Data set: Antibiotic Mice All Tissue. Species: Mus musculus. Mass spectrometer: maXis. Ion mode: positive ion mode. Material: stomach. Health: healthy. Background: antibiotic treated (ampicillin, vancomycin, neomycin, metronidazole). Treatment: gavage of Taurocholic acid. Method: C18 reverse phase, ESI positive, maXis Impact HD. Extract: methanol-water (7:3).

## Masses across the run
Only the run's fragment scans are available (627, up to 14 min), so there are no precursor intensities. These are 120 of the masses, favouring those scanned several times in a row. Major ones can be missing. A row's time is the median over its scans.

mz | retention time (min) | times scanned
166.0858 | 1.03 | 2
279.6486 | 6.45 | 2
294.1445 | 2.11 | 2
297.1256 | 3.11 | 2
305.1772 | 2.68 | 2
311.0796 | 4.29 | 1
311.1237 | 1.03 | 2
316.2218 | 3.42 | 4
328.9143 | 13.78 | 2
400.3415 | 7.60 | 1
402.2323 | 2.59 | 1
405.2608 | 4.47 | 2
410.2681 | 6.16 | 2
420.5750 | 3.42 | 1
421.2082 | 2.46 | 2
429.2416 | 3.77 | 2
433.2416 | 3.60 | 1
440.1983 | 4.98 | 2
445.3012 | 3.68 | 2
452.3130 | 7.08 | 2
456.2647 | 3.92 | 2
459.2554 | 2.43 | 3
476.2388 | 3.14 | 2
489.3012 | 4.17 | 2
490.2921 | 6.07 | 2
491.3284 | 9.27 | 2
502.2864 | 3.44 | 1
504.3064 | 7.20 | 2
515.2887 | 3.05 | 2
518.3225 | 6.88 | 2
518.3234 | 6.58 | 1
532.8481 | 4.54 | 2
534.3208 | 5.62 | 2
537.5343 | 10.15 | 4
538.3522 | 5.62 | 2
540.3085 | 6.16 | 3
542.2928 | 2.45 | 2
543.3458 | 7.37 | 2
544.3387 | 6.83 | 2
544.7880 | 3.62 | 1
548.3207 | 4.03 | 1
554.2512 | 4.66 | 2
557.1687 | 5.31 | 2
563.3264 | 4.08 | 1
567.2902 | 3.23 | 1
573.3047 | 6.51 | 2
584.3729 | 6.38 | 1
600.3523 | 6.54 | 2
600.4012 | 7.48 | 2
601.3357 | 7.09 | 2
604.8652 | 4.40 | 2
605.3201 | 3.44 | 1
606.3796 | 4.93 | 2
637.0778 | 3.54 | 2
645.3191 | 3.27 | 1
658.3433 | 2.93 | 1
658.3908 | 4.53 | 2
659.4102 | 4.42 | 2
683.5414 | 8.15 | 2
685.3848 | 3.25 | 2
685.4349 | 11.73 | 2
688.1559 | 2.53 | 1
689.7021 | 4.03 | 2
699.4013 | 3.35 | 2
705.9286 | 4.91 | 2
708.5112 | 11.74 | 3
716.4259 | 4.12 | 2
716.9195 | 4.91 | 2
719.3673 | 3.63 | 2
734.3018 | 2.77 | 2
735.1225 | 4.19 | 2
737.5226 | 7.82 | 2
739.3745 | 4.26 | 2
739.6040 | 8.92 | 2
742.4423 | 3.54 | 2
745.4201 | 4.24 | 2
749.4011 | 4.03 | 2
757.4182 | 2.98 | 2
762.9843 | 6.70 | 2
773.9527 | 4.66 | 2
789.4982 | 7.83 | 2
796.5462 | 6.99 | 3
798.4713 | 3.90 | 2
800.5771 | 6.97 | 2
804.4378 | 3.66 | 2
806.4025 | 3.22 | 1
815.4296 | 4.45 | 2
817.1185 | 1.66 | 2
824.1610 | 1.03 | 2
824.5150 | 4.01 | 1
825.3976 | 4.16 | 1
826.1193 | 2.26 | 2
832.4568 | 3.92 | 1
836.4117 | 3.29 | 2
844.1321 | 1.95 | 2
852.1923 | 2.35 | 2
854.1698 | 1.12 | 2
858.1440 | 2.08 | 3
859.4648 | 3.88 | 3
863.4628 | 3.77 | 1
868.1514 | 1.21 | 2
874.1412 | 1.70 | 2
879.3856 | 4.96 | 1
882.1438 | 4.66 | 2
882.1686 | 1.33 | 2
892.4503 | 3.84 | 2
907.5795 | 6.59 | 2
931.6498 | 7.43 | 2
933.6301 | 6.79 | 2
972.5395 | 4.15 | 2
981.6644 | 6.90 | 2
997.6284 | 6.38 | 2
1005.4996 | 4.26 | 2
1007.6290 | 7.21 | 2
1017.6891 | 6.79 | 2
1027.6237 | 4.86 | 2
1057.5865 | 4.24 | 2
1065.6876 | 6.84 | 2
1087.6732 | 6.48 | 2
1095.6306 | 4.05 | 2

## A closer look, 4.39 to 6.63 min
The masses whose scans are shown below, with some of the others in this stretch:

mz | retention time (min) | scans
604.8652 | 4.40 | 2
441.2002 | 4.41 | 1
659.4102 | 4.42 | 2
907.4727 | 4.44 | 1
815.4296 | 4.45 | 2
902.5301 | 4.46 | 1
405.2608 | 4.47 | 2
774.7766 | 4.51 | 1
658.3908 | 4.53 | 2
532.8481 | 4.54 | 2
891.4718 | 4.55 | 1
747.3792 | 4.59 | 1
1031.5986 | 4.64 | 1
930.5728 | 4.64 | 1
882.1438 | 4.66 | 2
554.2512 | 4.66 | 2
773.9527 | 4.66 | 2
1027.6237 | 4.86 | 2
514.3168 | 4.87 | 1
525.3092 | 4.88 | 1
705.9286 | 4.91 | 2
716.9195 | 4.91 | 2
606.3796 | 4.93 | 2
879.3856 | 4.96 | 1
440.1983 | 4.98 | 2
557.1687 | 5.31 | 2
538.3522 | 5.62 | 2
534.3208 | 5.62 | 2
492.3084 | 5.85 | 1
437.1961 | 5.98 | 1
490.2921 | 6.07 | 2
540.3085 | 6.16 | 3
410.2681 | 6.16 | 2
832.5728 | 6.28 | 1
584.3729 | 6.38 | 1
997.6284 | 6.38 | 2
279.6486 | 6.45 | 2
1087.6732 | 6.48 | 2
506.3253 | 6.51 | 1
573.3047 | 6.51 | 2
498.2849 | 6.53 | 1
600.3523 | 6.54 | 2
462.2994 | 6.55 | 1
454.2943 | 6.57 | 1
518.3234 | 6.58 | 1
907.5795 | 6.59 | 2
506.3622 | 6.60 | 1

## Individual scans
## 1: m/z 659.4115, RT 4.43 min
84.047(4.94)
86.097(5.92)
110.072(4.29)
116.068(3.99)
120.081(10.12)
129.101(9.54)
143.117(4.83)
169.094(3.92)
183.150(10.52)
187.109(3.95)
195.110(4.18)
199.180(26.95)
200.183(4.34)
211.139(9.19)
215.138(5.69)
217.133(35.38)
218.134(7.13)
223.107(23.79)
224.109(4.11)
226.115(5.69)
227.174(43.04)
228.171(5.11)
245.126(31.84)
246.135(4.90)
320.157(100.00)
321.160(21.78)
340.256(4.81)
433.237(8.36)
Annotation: Ion C34H55N6O7+, likely [M+H]+ of C34H54N6O7; structure open. Confidence 0.92. Class: Polypeptides. A better scan would help confirm this.
Assigned peaks: m/z 86.097 C5H12N+; m/z 120.081 C8H10N+; m/z 143.117 C7H15N2O+; m/z 199.180 C11H23N2O+; m/z 211.139 C6H19N4O4+; m/z 215.138 C10H19N2O3+; m/z 217.133 C13H17N2O+; m/z 223.107 C11H15N2O3+; m/z 226.115 C5H16N5O5+; m/z 228.171 C11H22N3O2+; m/z 246.135 C12H16N5O+; m/z 433.237 C17H33N6O7+

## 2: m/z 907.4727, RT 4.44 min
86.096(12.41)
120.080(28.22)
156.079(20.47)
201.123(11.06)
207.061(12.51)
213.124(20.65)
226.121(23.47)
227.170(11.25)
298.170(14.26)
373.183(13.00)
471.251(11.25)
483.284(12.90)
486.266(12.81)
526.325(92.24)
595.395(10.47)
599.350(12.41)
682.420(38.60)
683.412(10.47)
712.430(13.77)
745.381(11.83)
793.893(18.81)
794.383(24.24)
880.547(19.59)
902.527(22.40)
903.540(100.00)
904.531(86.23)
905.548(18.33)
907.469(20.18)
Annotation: By mass alone: 120.080 C8H10N+, 86.096 C5H12N+. Often a marker: 120.080 (phenylalanine immonium); isomers are possible. No confident formula. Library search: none.

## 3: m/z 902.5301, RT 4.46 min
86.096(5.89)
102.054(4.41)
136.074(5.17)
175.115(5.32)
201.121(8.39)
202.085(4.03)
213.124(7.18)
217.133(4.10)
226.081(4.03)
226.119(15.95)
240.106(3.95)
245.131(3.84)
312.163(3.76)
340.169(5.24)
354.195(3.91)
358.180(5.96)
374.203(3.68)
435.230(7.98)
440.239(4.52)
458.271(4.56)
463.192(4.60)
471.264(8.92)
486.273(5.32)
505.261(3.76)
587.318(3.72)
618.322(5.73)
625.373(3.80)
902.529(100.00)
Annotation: By mass alone: 102.054 C4H8NO2+, 86.096 C5H12N+. Often a marker: 86.096 (leucine or isoleucine immonium); isomers are possible. No confident formula. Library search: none.

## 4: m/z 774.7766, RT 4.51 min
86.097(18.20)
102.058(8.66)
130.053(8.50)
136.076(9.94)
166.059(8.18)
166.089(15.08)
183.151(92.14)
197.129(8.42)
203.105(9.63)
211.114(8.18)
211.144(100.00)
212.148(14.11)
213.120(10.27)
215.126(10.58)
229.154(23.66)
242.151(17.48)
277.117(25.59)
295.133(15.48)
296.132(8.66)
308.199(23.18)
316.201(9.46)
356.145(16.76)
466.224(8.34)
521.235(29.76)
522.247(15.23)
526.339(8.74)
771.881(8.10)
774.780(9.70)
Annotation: By mass alone: 136.076 C8H10NO+, 86.097 C5H12N+. Often a marker: 86.097 (leucine or isoleucine immonium); isomers are possible. No confident formula. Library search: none.

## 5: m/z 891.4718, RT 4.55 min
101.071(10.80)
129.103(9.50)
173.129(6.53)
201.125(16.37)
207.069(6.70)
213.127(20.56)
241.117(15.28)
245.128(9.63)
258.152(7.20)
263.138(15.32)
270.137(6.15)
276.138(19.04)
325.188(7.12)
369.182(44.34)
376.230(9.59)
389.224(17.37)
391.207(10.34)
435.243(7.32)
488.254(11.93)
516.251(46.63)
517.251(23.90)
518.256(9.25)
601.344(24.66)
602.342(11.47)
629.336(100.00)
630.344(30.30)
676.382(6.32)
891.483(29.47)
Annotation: By mass alone: 101.071 C4H9N2O+. No confident formula. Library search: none.

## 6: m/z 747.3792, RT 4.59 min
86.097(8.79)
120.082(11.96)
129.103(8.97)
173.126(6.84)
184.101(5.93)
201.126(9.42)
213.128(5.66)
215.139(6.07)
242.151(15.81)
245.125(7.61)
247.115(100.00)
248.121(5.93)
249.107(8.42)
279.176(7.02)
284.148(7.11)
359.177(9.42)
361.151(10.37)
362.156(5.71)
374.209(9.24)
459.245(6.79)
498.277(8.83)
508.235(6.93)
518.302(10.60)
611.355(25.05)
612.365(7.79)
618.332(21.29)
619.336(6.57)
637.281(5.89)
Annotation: By mass alone: 120.082 C8H10N+, 86.097 C5H12N+. No confident formula. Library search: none.

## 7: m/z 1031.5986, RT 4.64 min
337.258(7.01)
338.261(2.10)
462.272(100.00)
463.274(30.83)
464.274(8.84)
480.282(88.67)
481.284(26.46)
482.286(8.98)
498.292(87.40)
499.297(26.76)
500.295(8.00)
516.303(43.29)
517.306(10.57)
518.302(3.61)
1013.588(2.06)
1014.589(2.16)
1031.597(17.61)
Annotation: The ion is C52H91N2O14S2+. Confidence 0.94. Class: Steroids and steroid derivatives.

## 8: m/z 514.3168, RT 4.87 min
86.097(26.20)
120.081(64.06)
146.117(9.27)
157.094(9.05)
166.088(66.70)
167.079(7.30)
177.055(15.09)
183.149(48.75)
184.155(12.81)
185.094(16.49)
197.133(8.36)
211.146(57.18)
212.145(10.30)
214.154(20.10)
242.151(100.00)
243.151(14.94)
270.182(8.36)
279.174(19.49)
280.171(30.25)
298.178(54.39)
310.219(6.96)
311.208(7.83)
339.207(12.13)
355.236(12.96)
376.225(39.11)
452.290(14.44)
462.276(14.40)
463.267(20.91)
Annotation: By mass alone: 120.081 C8H10N+, 86.097 C5H12N+. Often a marker: 120.081 (phenylalanine immonium), 86.097 (leucine or isoleucine immonium); isomers are possible. No confident formula. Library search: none.

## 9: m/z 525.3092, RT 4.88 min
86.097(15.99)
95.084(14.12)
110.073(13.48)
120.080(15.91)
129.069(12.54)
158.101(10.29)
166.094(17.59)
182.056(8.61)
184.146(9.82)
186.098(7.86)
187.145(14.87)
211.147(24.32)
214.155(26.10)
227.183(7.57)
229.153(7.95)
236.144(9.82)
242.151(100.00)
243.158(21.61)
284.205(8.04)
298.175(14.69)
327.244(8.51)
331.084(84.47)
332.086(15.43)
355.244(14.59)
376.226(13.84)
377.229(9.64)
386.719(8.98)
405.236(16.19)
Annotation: By mass alone: 120.080 C8H10N+, 86.097 C5H12N+. Often a marker: 120.080 (phenylalanine immonium), 86.097 (leucine or isoleucine immonium); isomers are possible. No confident formula. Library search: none.

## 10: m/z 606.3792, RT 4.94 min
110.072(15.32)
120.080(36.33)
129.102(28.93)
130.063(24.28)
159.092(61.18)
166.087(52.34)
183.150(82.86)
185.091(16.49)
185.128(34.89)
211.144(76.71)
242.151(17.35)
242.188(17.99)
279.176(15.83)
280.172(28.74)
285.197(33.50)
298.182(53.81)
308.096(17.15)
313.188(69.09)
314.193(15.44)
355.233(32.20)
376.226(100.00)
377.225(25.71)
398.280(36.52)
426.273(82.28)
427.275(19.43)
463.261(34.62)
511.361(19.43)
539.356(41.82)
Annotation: By mass alone: 166.087 C9H12NO2+, 120.080 C8H10N+. Often a marker: 120.080 (phenylalanine immonium); isomers are possible. No confident formula. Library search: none.

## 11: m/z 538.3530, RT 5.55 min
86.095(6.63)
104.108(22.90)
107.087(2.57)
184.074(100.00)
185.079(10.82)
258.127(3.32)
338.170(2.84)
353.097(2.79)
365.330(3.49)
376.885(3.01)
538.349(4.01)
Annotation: Likely the lipid LPC 18:1;O (C26H52NO8P, [M+H]+). Confidence 0.88.
Assigned peaks: m/z 86.095 C5H12N+; m/z 104.108 C5H14NO+; m/z 538.349 C26H53NO8P+ (precursor)

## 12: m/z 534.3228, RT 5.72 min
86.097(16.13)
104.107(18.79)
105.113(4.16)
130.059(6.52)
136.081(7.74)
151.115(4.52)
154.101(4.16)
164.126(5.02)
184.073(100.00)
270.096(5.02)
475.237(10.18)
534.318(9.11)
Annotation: Tentatively the lipid PC 18:2 (C26H48NO8P, [M+H]+). Confidence 0.68.
Assigned peaks: m/z 86.097 C5H12N+; m/z 104.107 C5H14NO+; m/z 184.073 C5H15NO4P+; m/z 534.318 C26H49NO8P+ (precursor)

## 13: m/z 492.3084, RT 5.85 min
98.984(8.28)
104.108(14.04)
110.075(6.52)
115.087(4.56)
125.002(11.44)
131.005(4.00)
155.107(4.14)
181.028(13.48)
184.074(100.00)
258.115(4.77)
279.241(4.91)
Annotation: [M+H]+ of LPC 16:2, C24H46NO7P (rule-based lipid annotation).
Assigned peaks: m/z 98.984 H4O4P+; m/z 155.107 C9H15O2+

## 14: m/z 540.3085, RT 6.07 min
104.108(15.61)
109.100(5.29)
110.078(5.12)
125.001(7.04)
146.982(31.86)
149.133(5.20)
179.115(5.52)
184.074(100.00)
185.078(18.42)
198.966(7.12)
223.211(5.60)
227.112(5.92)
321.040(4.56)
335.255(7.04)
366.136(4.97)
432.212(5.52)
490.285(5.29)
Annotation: Tentative composition C28H47NO7P+. Confidence 0.88.
Assigned peaks: m/z 104.108 C5H14NO+; m/z 109.100 C8H13+; m/z 125.001 C2H6O4P+; m/z 149.133 C11H17+; m/z 432.212 C20H35NO7P+

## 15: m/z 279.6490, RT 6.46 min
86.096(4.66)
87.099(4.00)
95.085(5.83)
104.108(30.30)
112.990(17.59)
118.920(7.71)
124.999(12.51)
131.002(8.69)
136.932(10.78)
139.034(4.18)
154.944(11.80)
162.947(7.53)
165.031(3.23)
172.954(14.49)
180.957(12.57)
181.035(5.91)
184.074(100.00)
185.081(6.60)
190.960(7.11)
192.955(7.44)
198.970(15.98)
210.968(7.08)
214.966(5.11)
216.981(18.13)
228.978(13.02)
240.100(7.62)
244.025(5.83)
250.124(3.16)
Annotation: No confident formula. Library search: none.

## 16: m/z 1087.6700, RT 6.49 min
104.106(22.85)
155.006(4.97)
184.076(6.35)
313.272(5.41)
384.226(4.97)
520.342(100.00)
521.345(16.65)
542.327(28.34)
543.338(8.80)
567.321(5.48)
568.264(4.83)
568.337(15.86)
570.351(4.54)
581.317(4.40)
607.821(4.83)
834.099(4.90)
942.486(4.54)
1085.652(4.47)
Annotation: Tentative composition C56H101N2O14P2+. A better scan would help confirm this. Some main peaks are unassigned, so the spectrum may be mixed.

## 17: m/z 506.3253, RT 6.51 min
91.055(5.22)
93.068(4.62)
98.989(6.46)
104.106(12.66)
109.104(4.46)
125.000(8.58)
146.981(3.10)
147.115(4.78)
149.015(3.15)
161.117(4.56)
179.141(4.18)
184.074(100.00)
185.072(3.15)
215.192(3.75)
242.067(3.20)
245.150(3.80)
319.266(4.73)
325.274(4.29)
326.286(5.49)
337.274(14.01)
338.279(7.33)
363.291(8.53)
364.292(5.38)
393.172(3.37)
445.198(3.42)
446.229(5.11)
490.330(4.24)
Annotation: Tentatively the lipid LPC 17:2 (C25H48NO7P, [M+H]+). Confidence 0.59.
Assigned peaks: m/z 91.055 C7H7+; m/z 104.106 C5H14NO+; m/z 125.000 C2H6O4P+; m/z 161.117 C8H17O3+; m/z 184.074 C5H15NO4P+; m/z 325.274 C20H37O3+; m/z 337.274 C21H37O3+; m/z 338.279 C17H41NO3P+; m/z 363.291 C23H39O3+

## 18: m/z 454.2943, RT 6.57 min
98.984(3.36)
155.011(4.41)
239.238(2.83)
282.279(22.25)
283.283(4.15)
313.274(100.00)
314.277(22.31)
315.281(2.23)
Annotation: Level 3: LPE 16:0 | C21H44NO7P | [M+H]+.
Assigned peaks: m/z 155.011 C3H8O5P+; m/z 282.279 C18H36NO+; m/z 313.274 C19H37O3+

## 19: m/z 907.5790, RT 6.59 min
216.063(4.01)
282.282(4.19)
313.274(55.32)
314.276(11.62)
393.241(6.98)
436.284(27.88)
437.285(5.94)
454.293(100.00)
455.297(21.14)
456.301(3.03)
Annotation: Comes out with scan 18, and the two masses fit one molecule, C21H44NO7P, as [M+H]+ there and [2M+H]+ here. The ion is then C42H89N2O14P2+.
Assigned peaks: m/z 216.063 C5H15NO6P+

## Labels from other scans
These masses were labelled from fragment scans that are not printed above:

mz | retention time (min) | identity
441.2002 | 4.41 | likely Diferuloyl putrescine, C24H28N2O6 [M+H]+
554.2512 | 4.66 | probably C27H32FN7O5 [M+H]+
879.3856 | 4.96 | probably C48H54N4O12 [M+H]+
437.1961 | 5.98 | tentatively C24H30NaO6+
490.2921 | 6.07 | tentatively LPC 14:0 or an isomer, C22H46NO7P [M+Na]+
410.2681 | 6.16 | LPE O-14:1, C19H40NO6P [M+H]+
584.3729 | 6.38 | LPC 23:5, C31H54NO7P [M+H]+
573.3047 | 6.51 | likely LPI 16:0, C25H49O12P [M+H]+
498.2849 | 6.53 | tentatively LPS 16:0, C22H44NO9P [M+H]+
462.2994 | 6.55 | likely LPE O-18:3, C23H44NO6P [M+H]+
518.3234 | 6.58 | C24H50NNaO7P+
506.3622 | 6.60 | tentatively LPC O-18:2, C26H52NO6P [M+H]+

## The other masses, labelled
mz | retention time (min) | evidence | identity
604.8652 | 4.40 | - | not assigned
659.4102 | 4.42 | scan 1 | probably C34H54N6O7 [M+H]+
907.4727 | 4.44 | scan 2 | not assigned
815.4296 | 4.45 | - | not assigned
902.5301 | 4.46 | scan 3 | not assigned
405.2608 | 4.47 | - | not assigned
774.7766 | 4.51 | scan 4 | not assigned
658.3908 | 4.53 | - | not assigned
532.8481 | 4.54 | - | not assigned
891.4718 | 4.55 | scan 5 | not assigned
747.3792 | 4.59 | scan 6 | not assigned
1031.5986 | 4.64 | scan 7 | C52H91N2O14S2+
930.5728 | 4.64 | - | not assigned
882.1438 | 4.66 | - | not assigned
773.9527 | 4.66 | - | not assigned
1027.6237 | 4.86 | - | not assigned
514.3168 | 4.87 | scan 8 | not assigned
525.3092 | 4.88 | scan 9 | not assigned
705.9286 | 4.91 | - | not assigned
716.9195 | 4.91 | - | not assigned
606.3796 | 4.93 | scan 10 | not assigned
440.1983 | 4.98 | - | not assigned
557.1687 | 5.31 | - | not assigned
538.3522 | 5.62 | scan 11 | likely LPC 18:1;O, C26H52NO8P [M+H]+
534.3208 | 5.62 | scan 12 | tentatively PC 18:2, C26H48NO8P [M+H]+
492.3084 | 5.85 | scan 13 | LPC 16:2, C24H46NO7P [M+H]+
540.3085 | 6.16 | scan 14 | tentatively C28H47NO7P+
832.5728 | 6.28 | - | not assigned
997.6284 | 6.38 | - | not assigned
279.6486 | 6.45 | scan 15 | not assigned
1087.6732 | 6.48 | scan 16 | tentatively C56H101N2O14P2+ (the spectrum may be mixed)
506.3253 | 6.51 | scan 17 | tentatively LPC 17:2, C25H48NO7P [M+H]+
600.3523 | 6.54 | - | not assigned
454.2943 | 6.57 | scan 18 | LPE 16:0, C21H44NO7P [M+H]+
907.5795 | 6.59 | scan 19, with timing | probably [2M+H]+ of the molecule that gives 454.2943 (LPE 16:0)

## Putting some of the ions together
- At 6.57 min, 2 masses probably come from one molecule, LPE 16:0 (C21H44NO7P): 454.2943 [M+H]+ and 907.5795 [2M+H]+.